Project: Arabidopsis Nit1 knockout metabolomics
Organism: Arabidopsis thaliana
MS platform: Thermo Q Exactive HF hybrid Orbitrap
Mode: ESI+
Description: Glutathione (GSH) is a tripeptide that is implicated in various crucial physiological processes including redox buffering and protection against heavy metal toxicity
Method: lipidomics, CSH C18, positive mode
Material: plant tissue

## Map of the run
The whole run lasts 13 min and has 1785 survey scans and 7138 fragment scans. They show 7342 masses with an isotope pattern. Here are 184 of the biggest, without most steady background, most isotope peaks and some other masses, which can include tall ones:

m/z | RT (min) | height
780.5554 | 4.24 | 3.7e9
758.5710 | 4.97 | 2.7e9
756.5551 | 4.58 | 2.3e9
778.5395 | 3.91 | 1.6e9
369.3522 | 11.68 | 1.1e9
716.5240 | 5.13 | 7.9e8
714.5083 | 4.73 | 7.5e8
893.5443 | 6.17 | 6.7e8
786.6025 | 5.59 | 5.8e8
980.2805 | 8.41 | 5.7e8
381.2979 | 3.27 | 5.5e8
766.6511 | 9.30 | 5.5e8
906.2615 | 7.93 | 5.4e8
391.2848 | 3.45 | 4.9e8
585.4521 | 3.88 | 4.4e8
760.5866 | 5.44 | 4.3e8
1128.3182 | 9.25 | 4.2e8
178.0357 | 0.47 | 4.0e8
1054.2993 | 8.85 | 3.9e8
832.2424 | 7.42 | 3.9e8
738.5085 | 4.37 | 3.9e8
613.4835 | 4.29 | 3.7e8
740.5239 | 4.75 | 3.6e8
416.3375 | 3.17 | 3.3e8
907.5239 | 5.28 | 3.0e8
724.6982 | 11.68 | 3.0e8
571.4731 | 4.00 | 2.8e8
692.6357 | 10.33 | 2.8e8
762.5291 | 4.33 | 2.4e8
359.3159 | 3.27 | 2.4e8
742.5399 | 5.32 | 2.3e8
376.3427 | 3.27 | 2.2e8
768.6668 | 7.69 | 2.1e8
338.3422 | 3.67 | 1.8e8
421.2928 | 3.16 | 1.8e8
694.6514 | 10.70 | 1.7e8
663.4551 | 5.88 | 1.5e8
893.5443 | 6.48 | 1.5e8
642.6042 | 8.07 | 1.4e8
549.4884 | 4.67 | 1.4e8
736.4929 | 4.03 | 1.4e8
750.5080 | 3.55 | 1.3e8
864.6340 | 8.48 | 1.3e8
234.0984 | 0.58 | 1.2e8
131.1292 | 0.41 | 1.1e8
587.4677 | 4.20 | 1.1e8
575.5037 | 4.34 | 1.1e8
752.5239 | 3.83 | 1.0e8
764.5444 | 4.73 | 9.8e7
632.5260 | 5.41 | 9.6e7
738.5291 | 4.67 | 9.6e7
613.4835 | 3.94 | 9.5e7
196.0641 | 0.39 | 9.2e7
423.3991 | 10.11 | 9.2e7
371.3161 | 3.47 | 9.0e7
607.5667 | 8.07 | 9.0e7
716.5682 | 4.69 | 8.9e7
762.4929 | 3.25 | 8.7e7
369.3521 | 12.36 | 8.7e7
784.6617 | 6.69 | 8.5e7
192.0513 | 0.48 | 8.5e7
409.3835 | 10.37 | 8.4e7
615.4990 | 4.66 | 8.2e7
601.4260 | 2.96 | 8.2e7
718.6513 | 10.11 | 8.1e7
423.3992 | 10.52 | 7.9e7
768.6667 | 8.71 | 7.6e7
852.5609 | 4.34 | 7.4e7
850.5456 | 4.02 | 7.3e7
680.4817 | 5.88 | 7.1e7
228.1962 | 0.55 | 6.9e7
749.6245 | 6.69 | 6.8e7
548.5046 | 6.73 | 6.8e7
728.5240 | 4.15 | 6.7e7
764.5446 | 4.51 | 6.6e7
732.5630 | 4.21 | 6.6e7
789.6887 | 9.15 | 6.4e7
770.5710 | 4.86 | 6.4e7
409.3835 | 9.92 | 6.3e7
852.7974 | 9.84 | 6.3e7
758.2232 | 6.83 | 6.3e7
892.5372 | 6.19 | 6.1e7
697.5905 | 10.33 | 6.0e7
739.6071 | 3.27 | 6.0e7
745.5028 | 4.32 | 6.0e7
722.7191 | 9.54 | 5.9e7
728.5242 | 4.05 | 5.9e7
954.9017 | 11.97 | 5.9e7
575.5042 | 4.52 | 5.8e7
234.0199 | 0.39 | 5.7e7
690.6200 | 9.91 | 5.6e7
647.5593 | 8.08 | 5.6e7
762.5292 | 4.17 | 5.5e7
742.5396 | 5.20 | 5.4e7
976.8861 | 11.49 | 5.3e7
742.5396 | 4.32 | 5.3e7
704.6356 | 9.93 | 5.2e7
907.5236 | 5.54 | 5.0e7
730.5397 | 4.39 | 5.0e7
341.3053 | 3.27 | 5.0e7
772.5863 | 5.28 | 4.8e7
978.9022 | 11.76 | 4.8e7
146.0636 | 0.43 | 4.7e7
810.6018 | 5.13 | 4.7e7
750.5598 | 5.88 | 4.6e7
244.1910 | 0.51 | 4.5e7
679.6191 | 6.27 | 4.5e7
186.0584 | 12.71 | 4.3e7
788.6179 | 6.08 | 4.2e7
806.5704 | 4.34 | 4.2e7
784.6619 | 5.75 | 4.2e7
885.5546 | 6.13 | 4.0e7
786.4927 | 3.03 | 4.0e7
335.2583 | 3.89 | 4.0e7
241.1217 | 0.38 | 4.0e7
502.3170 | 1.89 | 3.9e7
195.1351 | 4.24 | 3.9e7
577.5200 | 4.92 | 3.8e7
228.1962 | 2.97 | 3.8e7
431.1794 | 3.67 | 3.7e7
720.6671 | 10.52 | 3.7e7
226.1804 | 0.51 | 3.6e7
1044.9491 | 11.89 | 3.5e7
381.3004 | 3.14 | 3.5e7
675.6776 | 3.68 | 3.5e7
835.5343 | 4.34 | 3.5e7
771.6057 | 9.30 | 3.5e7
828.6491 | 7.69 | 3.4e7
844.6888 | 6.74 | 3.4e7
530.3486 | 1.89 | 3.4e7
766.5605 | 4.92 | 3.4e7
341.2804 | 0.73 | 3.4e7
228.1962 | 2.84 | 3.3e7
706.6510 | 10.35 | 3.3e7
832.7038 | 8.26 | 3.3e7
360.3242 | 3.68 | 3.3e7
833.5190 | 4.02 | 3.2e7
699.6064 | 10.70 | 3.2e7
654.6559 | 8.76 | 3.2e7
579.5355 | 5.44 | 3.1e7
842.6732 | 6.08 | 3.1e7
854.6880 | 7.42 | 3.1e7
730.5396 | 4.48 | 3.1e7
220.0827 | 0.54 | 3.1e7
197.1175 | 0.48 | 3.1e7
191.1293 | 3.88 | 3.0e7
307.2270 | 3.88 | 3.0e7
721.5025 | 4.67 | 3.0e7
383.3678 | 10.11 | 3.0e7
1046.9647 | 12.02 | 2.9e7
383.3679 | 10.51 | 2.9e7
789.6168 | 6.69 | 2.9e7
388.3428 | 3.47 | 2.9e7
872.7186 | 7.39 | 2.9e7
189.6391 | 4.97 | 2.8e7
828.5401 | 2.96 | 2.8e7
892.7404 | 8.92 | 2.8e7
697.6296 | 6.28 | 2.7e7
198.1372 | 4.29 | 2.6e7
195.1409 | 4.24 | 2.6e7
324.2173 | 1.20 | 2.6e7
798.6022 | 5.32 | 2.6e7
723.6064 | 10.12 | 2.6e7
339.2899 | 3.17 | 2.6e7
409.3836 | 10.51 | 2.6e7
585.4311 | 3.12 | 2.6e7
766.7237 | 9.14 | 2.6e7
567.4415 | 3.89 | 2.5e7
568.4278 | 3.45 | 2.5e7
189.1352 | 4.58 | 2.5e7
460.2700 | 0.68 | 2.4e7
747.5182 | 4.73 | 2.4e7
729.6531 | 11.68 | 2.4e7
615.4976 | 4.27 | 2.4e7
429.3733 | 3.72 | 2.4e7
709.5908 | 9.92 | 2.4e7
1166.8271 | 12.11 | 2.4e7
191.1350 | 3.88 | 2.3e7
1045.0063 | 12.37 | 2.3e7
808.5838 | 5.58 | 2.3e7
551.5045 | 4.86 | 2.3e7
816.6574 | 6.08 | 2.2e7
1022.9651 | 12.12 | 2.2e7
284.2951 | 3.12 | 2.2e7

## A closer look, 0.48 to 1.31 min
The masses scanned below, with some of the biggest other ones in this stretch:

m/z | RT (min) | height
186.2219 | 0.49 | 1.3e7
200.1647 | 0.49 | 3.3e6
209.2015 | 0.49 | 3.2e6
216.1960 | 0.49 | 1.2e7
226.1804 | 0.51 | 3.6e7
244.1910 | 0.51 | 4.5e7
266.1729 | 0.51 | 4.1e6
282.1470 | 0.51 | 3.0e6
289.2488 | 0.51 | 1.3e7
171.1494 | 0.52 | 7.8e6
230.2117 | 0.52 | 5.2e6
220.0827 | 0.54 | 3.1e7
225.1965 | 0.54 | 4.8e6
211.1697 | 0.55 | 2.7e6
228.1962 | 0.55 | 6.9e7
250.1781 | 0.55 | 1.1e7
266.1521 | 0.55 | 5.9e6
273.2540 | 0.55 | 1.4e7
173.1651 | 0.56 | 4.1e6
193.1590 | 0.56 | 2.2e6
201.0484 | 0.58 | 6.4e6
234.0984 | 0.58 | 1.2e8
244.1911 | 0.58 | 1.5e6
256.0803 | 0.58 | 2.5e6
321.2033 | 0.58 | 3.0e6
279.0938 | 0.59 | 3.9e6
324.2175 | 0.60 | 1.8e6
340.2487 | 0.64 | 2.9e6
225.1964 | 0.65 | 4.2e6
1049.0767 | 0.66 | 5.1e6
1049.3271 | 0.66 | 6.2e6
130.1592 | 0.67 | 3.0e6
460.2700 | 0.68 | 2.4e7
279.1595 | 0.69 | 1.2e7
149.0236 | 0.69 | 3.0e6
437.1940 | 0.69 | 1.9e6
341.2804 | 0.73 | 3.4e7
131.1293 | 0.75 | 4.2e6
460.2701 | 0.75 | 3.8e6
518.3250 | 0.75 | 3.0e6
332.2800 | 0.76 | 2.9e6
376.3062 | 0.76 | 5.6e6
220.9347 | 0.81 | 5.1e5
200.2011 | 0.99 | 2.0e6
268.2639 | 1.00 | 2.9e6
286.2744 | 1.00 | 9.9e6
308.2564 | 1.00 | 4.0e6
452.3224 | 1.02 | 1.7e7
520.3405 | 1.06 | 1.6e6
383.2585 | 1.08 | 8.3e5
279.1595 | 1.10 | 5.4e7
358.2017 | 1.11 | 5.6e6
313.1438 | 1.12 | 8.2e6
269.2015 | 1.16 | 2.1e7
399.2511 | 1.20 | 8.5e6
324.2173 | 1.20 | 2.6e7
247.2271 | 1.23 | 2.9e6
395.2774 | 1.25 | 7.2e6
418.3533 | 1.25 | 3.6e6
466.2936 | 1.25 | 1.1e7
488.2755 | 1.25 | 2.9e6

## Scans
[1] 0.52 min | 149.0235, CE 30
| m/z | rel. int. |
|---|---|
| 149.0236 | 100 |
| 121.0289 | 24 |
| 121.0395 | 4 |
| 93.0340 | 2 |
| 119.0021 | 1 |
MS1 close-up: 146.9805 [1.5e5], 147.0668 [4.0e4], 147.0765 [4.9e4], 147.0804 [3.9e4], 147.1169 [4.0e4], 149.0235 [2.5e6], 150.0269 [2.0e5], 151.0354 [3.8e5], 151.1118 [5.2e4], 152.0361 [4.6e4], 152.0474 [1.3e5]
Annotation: Composition C8H5O3+; not identified further. May be an in-source fragment.
Annotated peaks:
  149.0236: precursor
  121.0289: C7H5O2+
  93.0340: C6H5O+

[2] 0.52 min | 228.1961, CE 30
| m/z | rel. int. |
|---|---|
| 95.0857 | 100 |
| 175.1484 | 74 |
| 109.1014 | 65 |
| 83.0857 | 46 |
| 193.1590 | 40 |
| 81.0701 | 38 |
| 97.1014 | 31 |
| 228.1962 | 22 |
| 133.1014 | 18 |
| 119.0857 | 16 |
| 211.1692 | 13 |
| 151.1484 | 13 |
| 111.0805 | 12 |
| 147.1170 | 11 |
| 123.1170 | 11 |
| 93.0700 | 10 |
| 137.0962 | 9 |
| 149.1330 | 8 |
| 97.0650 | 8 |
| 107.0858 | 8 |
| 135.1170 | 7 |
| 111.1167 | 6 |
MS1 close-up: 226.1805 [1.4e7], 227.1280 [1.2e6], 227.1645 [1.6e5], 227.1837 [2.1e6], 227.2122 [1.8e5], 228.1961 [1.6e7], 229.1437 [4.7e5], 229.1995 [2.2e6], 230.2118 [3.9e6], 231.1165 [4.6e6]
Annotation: Composition C13H26NO2+; not identified further.
Annotated peaks:
  228.1962: precursor
  211.1692: C13H23O2+
  193.1590: C13H21O+
  175.1484: C13H19+
  151.1484: C11H19+
  149.1330: C11H17+
  147.1170: C11H15+
  135.1170: C10H15+
  133.1014: C10H13+
  123.1170: C9H15+
  119.0857: C9H11+
  111.1167: C8H15+
  111.0805: C7H11O+
  109.1014: C8H13+
  107.0858: C8H11+
  97.1014: C7H13+
  97.0650: C6H9O+
  95.0857: C7H11+
  93.0700: C7H9+
  83.0857: C6H11+
  81.0701: C6H9+

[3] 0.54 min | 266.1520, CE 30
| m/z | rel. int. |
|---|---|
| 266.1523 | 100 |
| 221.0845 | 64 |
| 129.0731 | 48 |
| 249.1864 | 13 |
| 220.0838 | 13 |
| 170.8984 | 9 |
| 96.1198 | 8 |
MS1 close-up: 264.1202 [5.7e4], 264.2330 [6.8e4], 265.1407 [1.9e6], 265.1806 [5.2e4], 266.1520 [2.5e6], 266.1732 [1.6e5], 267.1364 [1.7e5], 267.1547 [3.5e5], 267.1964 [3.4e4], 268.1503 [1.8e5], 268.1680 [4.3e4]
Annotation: Comes out with scan 2, and together they fit one molecule, C13H25NO2, as [M+H]+ there and [M+K]+ here. The ion is then C13H25KNO2+.

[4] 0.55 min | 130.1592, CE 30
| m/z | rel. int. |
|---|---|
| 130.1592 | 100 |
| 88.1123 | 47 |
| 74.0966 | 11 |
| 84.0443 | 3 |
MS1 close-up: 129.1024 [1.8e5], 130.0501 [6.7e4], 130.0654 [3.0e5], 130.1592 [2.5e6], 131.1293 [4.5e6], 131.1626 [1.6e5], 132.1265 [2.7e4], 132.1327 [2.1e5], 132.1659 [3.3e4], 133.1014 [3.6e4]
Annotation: Composition C8H20N+; not identified further. Class: Organonitrogen compounds. May be an in-source fragment.
Annotated peaks:
  130.1592: precursor
  88.1123: C5H14N+
  74.0966: C4H12N+

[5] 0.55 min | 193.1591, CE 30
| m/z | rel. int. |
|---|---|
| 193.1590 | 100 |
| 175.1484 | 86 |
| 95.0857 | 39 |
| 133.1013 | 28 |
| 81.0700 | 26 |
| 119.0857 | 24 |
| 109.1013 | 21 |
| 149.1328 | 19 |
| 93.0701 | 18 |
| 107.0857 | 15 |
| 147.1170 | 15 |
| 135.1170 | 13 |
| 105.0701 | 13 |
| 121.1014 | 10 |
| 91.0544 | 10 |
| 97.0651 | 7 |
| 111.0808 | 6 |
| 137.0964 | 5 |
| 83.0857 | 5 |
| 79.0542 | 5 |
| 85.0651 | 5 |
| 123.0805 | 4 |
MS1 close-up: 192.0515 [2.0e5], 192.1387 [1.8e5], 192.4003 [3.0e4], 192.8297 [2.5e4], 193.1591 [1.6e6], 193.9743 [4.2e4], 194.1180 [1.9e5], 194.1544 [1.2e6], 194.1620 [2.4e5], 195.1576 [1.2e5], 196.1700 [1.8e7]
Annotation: Appears at about the same time as scan 2, whose fragments include this mass, so it may be a piece formed before the scan. From this scan alone: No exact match. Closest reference: 12-Hydroxy lauric acid, O=C(O)CCCCCCCCCCCO ([M+H-2H2O]+ 181.1587), shifted by +12.0000 (+C). Ion formula C13H21O+. Treat the relationship as a lead only.
Annotated peaks:
  193.1590: precursor
  175.1484: C13H19+
  149.1328: C11H17+
  147.1170: C11H15+
  137.0964: C9H13O+
  135.1170: C10H15+
  133.1013: C10H13+
  123.0805: C8H11O+
  119.0857: C9H11+
  111.0808: C7H11O+
  109.1013: C8H13+
  107.0857: C8H11+
  105.0701: C8H9+
  97.0651: C6H9O+
  95.0857: C7H11+
  93.0701: C7H9+
  91.0544: C7H7+
  85.0651: C5H9O+
  83.0857: C6H11+
  81.0700: C6H9+
  79.0542: C6H7+

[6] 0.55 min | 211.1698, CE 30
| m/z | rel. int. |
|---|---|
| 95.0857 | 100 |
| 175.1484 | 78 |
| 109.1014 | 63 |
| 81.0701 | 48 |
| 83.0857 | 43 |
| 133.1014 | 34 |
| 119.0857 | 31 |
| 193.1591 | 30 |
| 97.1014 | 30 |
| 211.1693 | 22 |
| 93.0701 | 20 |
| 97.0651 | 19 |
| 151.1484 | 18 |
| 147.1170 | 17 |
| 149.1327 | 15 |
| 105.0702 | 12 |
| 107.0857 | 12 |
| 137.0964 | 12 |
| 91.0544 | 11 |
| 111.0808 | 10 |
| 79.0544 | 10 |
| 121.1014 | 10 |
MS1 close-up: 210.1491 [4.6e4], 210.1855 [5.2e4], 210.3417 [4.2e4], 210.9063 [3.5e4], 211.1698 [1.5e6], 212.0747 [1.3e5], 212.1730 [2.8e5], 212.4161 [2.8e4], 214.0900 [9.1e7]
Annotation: Elutes with scan 2, and together they fit one molecule, C13H25NO2, as [M+H]+ there and [M+H-NH3]+ here. That would make the ion C13H23O2+.
Annotated peaks:
  211.1693: precursor
  193.1591: C13H21O+
  175.1484: C13H19+
  151.1484: C11H19+
  149.1327: C11H17+
  147.1170: C11H15+
  137.0964: C9H13O+
  133.1014: C10H13+
  111.0808: C7H11O+
  109.1014: C8H13+
  107.0857: C8H11+
  105.0702: C8H9+
  97.1014: C7H13+
  97.0651: C6H9O+
  95.0857: C7H11+
  93.0701: C7H9+
  91.0544: C7H7+
  83.0857: C6H11+
  81.0701: C6H9+
  79.0544: C6H7+

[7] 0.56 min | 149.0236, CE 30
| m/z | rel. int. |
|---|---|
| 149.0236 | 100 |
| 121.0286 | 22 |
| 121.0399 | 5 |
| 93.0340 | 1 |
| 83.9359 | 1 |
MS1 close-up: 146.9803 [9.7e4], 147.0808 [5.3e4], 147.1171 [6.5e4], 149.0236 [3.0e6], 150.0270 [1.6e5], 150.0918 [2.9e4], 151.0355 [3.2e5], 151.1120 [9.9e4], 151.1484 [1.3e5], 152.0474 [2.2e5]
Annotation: Composition C8H5O3+; not identified further.
Annotated peaks:
  149.0236: precursor
  121.0286: C7H5O2+
  93.0340: C6H5O+

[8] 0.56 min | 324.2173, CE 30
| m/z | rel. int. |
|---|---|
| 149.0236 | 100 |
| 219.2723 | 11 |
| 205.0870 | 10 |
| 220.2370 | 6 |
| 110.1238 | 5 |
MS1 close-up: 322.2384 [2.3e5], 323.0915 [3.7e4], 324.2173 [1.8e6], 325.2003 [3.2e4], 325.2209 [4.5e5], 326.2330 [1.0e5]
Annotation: Composition C18H30NO4+; not identified further. Class: Benzene and substituted derivatives.
Possible structures for C18H26O4 [M+NH4]+ (probability):
  Dipentyl phthalate, CCCCCOC(=O)c1ccccc1C(=O)OCCCCC (10%)
  not listed (90%)
Annotated peaks:
  149.0236: C8H5O3+

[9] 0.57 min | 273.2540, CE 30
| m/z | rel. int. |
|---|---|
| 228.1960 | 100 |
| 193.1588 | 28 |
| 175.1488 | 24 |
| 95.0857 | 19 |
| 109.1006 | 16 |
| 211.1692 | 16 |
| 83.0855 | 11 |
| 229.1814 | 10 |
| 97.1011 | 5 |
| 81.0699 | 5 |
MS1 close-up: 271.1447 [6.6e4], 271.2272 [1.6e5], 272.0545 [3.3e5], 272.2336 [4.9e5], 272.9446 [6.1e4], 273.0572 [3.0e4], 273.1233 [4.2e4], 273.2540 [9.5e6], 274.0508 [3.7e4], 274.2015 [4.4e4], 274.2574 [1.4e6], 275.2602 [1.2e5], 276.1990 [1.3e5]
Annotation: Best ion formula, uncertain: C15H33N2O2+. Another ion of the same compound would help confirm this.
Annotated peaks:
  228.1960: C13H26NO2+
  109.1006: C8H13+
  97.1011: C7H13+
  95.0857: C7H11+
  83.0855: C6H11+
  81.0699: C6H9+

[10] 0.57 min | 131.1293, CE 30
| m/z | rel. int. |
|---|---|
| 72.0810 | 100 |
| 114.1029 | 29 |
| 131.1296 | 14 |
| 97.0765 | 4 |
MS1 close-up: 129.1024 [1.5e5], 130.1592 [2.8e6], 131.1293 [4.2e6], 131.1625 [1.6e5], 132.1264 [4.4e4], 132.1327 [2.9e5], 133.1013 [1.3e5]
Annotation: Agmatine, N=C(N)NCCCCN; C5H14N4, [M+H]+. No standard was run. Class: Organonitrogen compounds.
Possible structures for C5H14N4 [M+H]+ (probability):
  Agmatine, N=C(N)NCCCCN (92%)
  not listed (8%)
Annotated peaks:
  131.1296: precursor
  114.1029: C5H12N3+
  72.0810: C4H10N+

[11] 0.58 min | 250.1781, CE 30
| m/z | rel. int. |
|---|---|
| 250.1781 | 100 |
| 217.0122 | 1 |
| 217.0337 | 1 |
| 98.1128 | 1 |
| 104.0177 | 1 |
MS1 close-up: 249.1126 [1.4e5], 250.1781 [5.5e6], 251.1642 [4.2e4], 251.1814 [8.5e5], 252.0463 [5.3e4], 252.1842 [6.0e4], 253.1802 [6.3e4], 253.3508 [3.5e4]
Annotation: Elutes with scan 2, and the two masses fit one molecule, C13H25NO2, as [M+H]+ there and [M+Na]+ here. So this ion is probably C13H25NNaO2+.

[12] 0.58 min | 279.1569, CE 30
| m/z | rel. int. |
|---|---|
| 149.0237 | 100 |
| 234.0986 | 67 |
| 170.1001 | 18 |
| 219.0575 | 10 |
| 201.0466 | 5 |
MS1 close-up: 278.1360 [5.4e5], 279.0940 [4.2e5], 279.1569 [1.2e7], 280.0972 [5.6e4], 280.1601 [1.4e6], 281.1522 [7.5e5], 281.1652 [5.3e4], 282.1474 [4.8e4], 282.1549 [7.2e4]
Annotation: Best ion formula, uncertain: C14H24NaO4+. Another ion of the same compound would help confirm this.

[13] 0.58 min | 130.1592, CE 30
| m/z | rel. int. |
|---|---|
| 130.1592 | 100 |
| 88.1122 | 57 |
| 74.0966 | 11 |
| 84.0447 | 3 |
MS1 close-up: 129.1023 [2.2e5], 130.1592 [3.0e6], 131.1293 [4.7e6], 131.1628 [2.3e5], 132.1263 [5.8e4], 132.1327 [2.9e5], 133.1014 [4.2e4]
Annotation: Composition C8H20N+; not identified further. May be an in-source fragment.
Annotated peaks:
  130.1592: precursor
  88.1122: C5H14N+
  74.0966: C4H12N+

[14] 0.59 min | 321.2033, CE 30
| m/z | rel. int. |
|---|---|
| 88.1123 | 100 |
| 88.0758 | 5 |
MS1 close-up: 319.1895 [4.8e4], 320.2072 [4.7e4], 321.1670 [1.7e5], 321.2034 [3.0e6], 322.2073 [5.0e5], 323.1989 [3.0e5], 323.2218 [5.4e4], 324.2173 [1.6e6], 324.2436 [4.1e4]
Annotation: Small ions: 88.1123 C5H14N+, 88.0758 C4H10NO+. Ranked ion formulas (unconfirmed): C15H33N2OS2+, score 0.22.

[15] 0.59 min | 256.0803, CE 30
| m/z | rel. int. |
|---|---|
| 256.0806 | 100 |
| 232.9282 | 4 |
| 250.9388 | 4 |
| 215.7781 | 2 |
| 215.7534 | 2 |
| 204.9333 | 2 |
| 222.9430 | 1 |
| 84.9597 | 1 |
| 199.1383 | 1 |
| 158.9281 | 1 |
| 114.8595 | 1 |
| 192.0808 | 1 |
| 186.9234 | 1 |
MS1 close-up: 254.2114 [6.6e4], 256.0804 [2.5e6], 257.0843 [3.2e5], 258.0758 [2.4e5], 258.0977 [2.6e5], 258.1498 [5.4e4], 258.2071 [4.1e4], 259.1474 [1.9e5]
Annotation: Composition C10H19NNaOS2+; not identified further. Another ion of the same compound would help confirm this.

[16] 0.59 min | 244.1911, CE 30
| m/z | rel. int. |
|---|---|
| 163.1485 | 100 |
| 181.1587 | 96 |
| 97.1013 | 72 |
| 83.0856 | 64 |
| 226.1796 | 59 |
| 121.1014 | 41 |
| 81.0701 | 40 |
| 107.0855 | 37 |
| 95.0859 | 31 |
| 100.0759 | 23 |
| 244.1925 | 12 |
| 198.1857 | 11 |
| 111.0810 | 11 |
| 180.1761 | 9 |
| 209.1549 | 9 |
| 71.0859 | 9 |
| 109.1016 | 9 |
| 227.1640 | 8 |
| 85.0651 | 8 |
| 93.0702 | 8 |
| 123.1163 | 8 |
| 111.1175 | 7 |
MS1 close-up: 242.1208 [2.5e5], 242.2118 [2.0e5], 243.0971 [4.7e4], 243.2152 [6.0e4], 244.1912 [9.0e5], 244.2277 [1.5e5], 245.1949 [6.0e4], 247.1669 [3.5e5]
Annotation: Composition C13H26NO3+; not identified further.
Annotated peaks:
  244.1925: precursor
  227.1640: C13H23O3+
  226.1796: C13H24NO2+
  209.1549: C13H21O2+
  198.1857: C12H24NO+
  181.1587: C12H21O+
  163.1485: C12H19+
  123.1163: C9H15+
  111.1175: C8H15+
  111.0810: C7H11O+
  109.1016: C8H13+
  107.0855: C8H11+
  100.0759: C5H10NO+
  97.1013: C7H13+
  95.0859: C7H11+
  93.0702: C7H9+
  85.0651: C5H9O+
  83.0856: C6H11+
  81.0701: C6H9+
  71.0859: C5H11+

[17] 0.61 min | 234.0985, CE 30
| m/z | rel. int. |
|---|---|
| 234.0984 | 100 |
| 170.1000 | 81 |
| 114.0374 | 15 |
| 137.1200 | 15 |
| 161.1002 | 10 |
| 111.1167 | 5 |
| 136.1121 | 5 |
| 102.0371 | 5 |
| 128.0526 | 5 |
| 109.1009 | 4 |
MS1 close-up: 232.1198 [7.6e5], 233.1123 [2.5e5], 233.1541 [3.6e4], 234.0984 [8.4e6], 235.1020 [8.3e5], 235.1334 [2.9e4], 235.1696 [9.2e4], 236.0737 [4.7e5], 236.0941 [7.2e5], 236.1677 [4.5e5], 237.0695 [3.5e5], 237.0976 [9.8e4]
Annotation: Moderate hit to 1-isothiocyanato-8-methanesulfinyloctane, CS(=O)CCCCCCCCN=C=S; C10H19NOS2 as [M+H]+. The formula is firmer than the structure.
Annotated peaks:
  234.0984: precursor
  170.1000: C9H16NS+
  161.1002: C8H17OS+
  136.1121: C9H14N+
  128.0526: C6H10NS+
  114.0374: C5H8NS+

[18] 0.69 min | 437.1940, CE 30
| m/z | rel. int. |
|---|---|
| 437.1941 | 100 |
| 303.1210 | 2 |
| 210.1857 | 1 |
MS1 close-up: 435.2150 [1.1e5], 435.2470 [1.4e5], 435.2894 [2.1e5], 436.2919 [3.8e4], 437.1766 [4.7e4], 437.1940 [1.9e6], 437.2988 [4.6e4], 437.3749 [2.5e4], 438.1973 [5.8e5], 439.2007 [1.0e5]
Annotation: Best ion formula, uncertain: C24H30NaO6+. A better scan would help confirm this.
Possible structures for C24H30O6 [M+Na]+ (probability):
  Dimethyldibenzylidene sorbitol, Cc1ccc(C2OC3COC(c4ccc(C)c(C)c4)OC3C(C(O)CO)O2)cc1C (30%)
  CCc1ccc(C2OC3COC(c4ccc(CC)cc4)OC3C(C(O)CO)O2)cc1 (12%)
  not listed (58%)
Annotated peaks:
  437.1941: precursor
  303.1210: C15H20NaO5+

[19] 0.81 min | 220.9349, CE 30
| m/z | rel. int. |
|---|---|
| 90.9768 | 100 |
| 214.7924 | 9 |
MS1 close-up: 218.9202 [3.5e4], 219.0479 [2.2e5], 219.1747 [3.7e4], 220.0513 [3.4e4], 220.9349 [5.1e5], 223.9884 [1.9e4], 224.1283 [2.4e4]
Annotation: Reads as inorganic or metal-containing ion.

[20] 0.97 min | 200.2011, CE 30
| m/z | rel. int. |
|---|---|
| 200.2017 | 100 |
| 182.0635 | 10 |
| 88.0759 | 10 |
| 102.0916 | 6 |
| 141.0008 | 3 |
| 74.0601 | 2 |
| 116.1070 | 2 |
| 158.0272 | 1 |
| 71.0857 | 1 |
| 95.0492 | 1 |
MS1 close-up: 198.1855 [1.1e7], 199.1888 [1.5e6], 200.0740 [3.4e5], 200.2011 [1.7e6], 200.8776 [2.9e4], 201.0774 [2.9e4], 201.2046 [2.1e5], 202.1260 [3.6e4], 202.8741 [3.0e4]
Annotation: Composition C12H26NO+; not identified further.
Annotated peaks:
  200.2017: precursor
  116.1070: C6H14NO+
  102.0916: C5H12NO+
  88.0759: C4H10NO+
  74.0601: C3H8NO+
  71.0857: C5H11+

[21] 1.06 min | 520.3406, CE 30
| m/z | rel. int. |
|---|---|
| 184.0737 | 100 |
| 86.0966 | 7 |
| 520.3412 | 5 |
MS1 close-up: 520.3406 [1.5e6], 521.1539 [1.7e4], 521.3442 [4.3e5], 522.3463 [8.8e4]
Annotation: C26H51NO7P+; most likely C26H50NO7P as [M+H]+. No structure assigned. Class: Glycerophospholipids.
Annotated peaks:
  520.3412: precursor
  184.0737: C5H15NO4P+
  86.0966: C5H12N+

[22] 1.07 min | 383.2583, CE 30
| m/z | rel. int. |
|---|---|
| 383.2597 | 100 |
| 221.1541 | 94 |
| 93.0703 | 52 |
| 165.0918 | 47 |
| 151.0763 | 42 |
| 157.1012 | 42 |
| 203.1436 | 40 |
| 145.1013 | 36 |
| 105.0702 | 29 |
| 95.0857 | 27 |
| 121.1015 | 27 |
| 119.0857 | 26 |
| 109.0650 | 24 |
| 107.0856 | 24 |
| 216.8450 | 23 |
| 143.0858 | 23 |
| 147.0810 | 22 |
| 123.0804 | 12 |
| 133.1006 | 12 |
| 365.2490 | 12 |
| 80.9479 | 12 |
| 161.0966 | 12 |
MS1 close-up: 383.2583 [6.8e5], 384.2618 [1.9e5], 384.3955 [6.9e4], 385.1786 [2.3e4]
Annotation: C25H35O3+; most likely C25H34O3 as [M+H]+. No structure assigned.
Possible structures for C25H34O3 [M+H]+ (probability):
  5,6-epoxy-3-hydroxy-5,6-dihydro-12'-apo-beta-caroten-12'-al, CC(C=O)=CC=CC=C(C)C=CC=C(C)C=CC12OC1(C)CC(O)CC2(C)C (25%)
  CC(C=O)=CC=CC=C(C)C=CC=C(C)C=C=C1C(C)(C)CC(O)CC1(C)O (4%)
  CC(C=CC=C(C)C=CC1=C(C)C(=O)C(O)CC1(C)C)=CC=CC=C(C)CO (in silico) (3%)
  not listed (68%)
Annotated peaks:
  383.2597: precursor
  365.2490: C25H33O2+
  221.1541: C14H21O2+
  203.1436: C14H19O+
  165.0918: C10H13O2+
  161.0966: C11H13O+
  157.1012: C12H13+
  151.0763: C9H11O2+
  147.0810: C10H11O+
  145.1013: C11H13+
  143.0858: C11H11+
  133.1006: C10H13+
  123.0804: C8H11O+
  119.0857: C9H11+
  109.0650: C7H9O+
  107.0856: C8H11+
  105.0702: C8H9+
  95.0857: C7H11+
  93.0703: C7H9+

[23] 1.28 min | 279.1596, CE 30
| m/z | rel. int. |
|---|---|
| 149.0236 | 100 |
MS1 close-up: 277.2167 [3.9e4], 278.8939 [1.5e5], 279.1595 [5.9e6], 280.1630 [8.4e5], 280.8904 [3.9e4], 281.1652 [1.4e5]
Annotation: [M+H]+ of C16H22O4; a weak lead is Dibutyl phthalate, CCCCOC(=O)c1ccccc1C(=O)OCCCC or something close to it. Class: Benzene and substituted derivatives.
Possible structures for C16H22O4 [M+H]+ (probability):
  Dibutyl phthalate, CCCCOC(=O)c1ccccc1C(=O)OCCCC (47%)
  Diisobutyl phthalate, CC(C)COC(=O)c1ccccc1C(=O)OCC(C)C (5%)
  Octyl hydrogen phthalate, CCCCCCCCOC(=O)c1ccccc1C(=O)O (4%)
  not listed (44%)
Annotated peaks:
  149.0236: C8H5O3+

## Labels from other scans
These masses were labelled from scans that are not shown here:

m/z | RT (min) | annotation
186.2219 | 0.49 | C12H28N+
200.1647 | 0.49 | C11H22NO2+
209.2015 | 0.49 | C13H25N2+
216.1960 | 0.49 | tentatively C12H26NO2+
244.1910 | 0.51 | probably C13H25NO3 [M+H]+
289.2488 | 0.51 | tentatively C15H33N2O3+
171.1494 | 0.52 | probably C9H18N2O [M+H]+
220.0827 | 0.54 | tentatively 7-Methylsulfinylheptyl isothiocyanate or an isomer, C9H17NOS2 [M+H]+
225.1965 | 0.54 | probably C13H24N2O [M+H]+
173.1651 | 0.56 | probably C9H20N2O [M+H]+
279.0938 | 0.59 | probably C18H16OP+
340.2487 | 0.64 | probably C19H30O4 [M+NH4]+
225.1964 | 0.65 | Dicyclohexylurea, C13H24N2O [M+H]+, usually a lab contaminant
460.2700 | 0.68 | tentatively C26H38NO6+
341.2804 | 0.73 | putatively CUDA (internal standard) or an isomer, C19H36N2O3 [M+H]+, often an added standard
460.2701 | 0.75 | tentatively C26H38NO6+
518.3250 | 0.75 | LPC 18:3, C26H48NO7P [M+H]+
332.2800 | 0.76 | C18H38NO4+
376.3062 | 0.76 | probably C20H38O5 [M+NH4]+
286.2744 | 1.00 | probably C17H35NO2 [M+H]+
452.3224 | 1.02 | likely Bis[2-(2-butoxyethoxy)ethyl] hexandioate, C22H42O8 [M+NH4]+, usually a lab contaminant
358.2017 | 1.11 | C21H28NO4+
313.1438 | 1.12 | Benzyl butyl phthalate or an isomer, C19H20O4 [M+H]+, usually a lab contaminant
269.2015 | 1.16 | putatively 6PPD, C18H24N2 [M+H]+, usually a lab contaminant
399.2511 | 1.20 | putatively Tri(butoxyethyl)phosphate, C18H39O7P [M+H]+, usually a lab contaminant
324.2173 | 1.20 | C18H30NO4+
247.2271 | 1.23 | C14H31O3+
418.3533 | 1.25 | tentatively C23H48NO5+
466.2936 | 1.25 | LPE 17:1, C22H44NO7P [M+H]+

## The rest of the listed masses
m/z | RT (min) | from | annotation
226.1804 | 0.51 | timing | probably [M+H-H2O]+ of the molecule that gives 244.1910 (C13H25NO3)
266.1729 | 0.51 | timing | probably [M+Na]+ of the molecule that gives 244.1910 (C13H25NO3)
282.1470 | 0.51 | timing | probably [M+K]+ of the molecule that gives 244.1910 (C13H25NO3)
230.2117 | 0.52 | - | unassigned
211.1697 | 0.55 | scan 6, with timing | probably [M+H-NH3]+ of the molecule that gives 228.1962 (C13H25NO2)
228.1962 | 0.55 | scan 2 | C13H26NO2+, which with 250.1781, 266.1521, 211.1697 and 193.1590 fits [M+H]+ of C13H25NO2
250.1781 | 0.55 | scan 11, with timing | probably [M+Na]+ of the molecule that gives 228.1962 (C13H25NO2)
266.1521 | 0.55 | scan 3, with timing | probably [M+K]+ of the molecule that gives 228.1962 (C13H25NO2)
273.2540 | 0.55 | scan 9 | tentatively C15H33N2O2+
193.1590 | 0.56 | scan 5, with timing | C13H21O+, probably an in-source fragment of the molecule that gives 228.1962 (C13H25NO2)
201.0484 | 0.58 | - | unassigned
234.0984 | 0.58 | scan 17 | tentatively 1-isothiocyanato-8-methanesulfinyloctane or an isomer, C10H19NOS2 [M+H]+
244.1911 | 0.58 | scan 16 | C13H26NO3+
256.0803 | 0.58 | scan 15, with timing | probably [M+Na]+ of the molecule that gives 234.0984 (tentatively 1-isothiocyanato-8-methanesulfinyloctane or an isomer)
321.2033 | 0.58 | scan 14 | unassigned
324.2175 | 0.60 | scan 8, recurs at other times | C18H30NO4+ (perhaps background, or a peak's tail)
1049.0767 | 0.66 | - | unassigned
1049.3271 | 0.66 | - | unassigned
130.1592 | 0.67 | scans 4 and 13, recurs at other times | C8H20N+ (perhaps background, or a peak's tail)
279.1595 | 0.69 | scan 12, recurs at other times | tentatively C14H24NaO4+ (perhaps background, or a peak's tail)
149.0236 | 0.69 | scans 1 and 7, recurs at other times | C8H5O3+ (perhaps background, or a peak's tail)
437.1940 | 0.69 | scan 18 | tentatively C24H30NaO6+
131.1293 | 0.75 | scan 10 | Agmatine, C5H14N4 [M+H]+
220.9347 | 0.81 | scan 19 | probably an inorganic or metal-containing ion
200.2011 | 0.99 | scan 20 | C12H26NO+
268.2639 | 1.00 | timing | probably [M+H-H2O]+ of the molecule that gives 286.2744 (C17H35NO2)
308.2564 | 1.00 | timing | probably [M+Na]+ of the molecule that gives 286.2744 (C17H35NO2)
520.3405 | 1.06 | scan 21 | probably C26H50NO7P [M+H]+
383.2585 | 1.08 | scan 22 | probably C25H34O3 [M+H]+
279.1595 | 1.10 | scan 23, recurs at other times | tentatively Dibutyl phthalate or an isomer, C16H22O4 [M+H]+, usually a lab contaminant (perhaps background, or a peak's tail)
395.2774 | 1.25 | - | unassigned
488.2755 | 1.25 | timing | probably [M+Na]+ of the molecule that gives 466.2936 (LPE 17:1)

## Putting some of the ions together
- At 0.51 min, 4 masses probably come from one molecule, C13H25NO3: 244.1910 [M+H]+, 266.1729 [M+Na]+, 282.1470 [M+K]+ and 226.1804 [M+H-H2O]+.
- At 0.55 min, 5 masses probably come from one molecule, C13H25NO2: 228.1962 [M+H]+, 250.1781 [M+Na]+, 266.1521 [M+K]+, 211.1697 [M+H-NH3]+ and 193.1590 fragment.
- At 0.58 min, 2 masses probably come from one molecule, tentatively 1-isothiocyanato-8-methanesulfinyloctane or an isomer (C10H19NOS2): 234.0984 [M+H]+ and 256.0803 [M+Na]+.
- At 1.00 min, 3 masses probably come from one molecule, C17H35NO2: 286.2744 [M+H]+, 308.2564 [M+Na]+ and 268.2639 [M+H-H2O]+.
- At 1.25 min, 2 masses probably come from one molecule, LPE 17:1 (C22H44NO7P): 466.2936 [M+H]+ and 488.2755 [M+Na]+.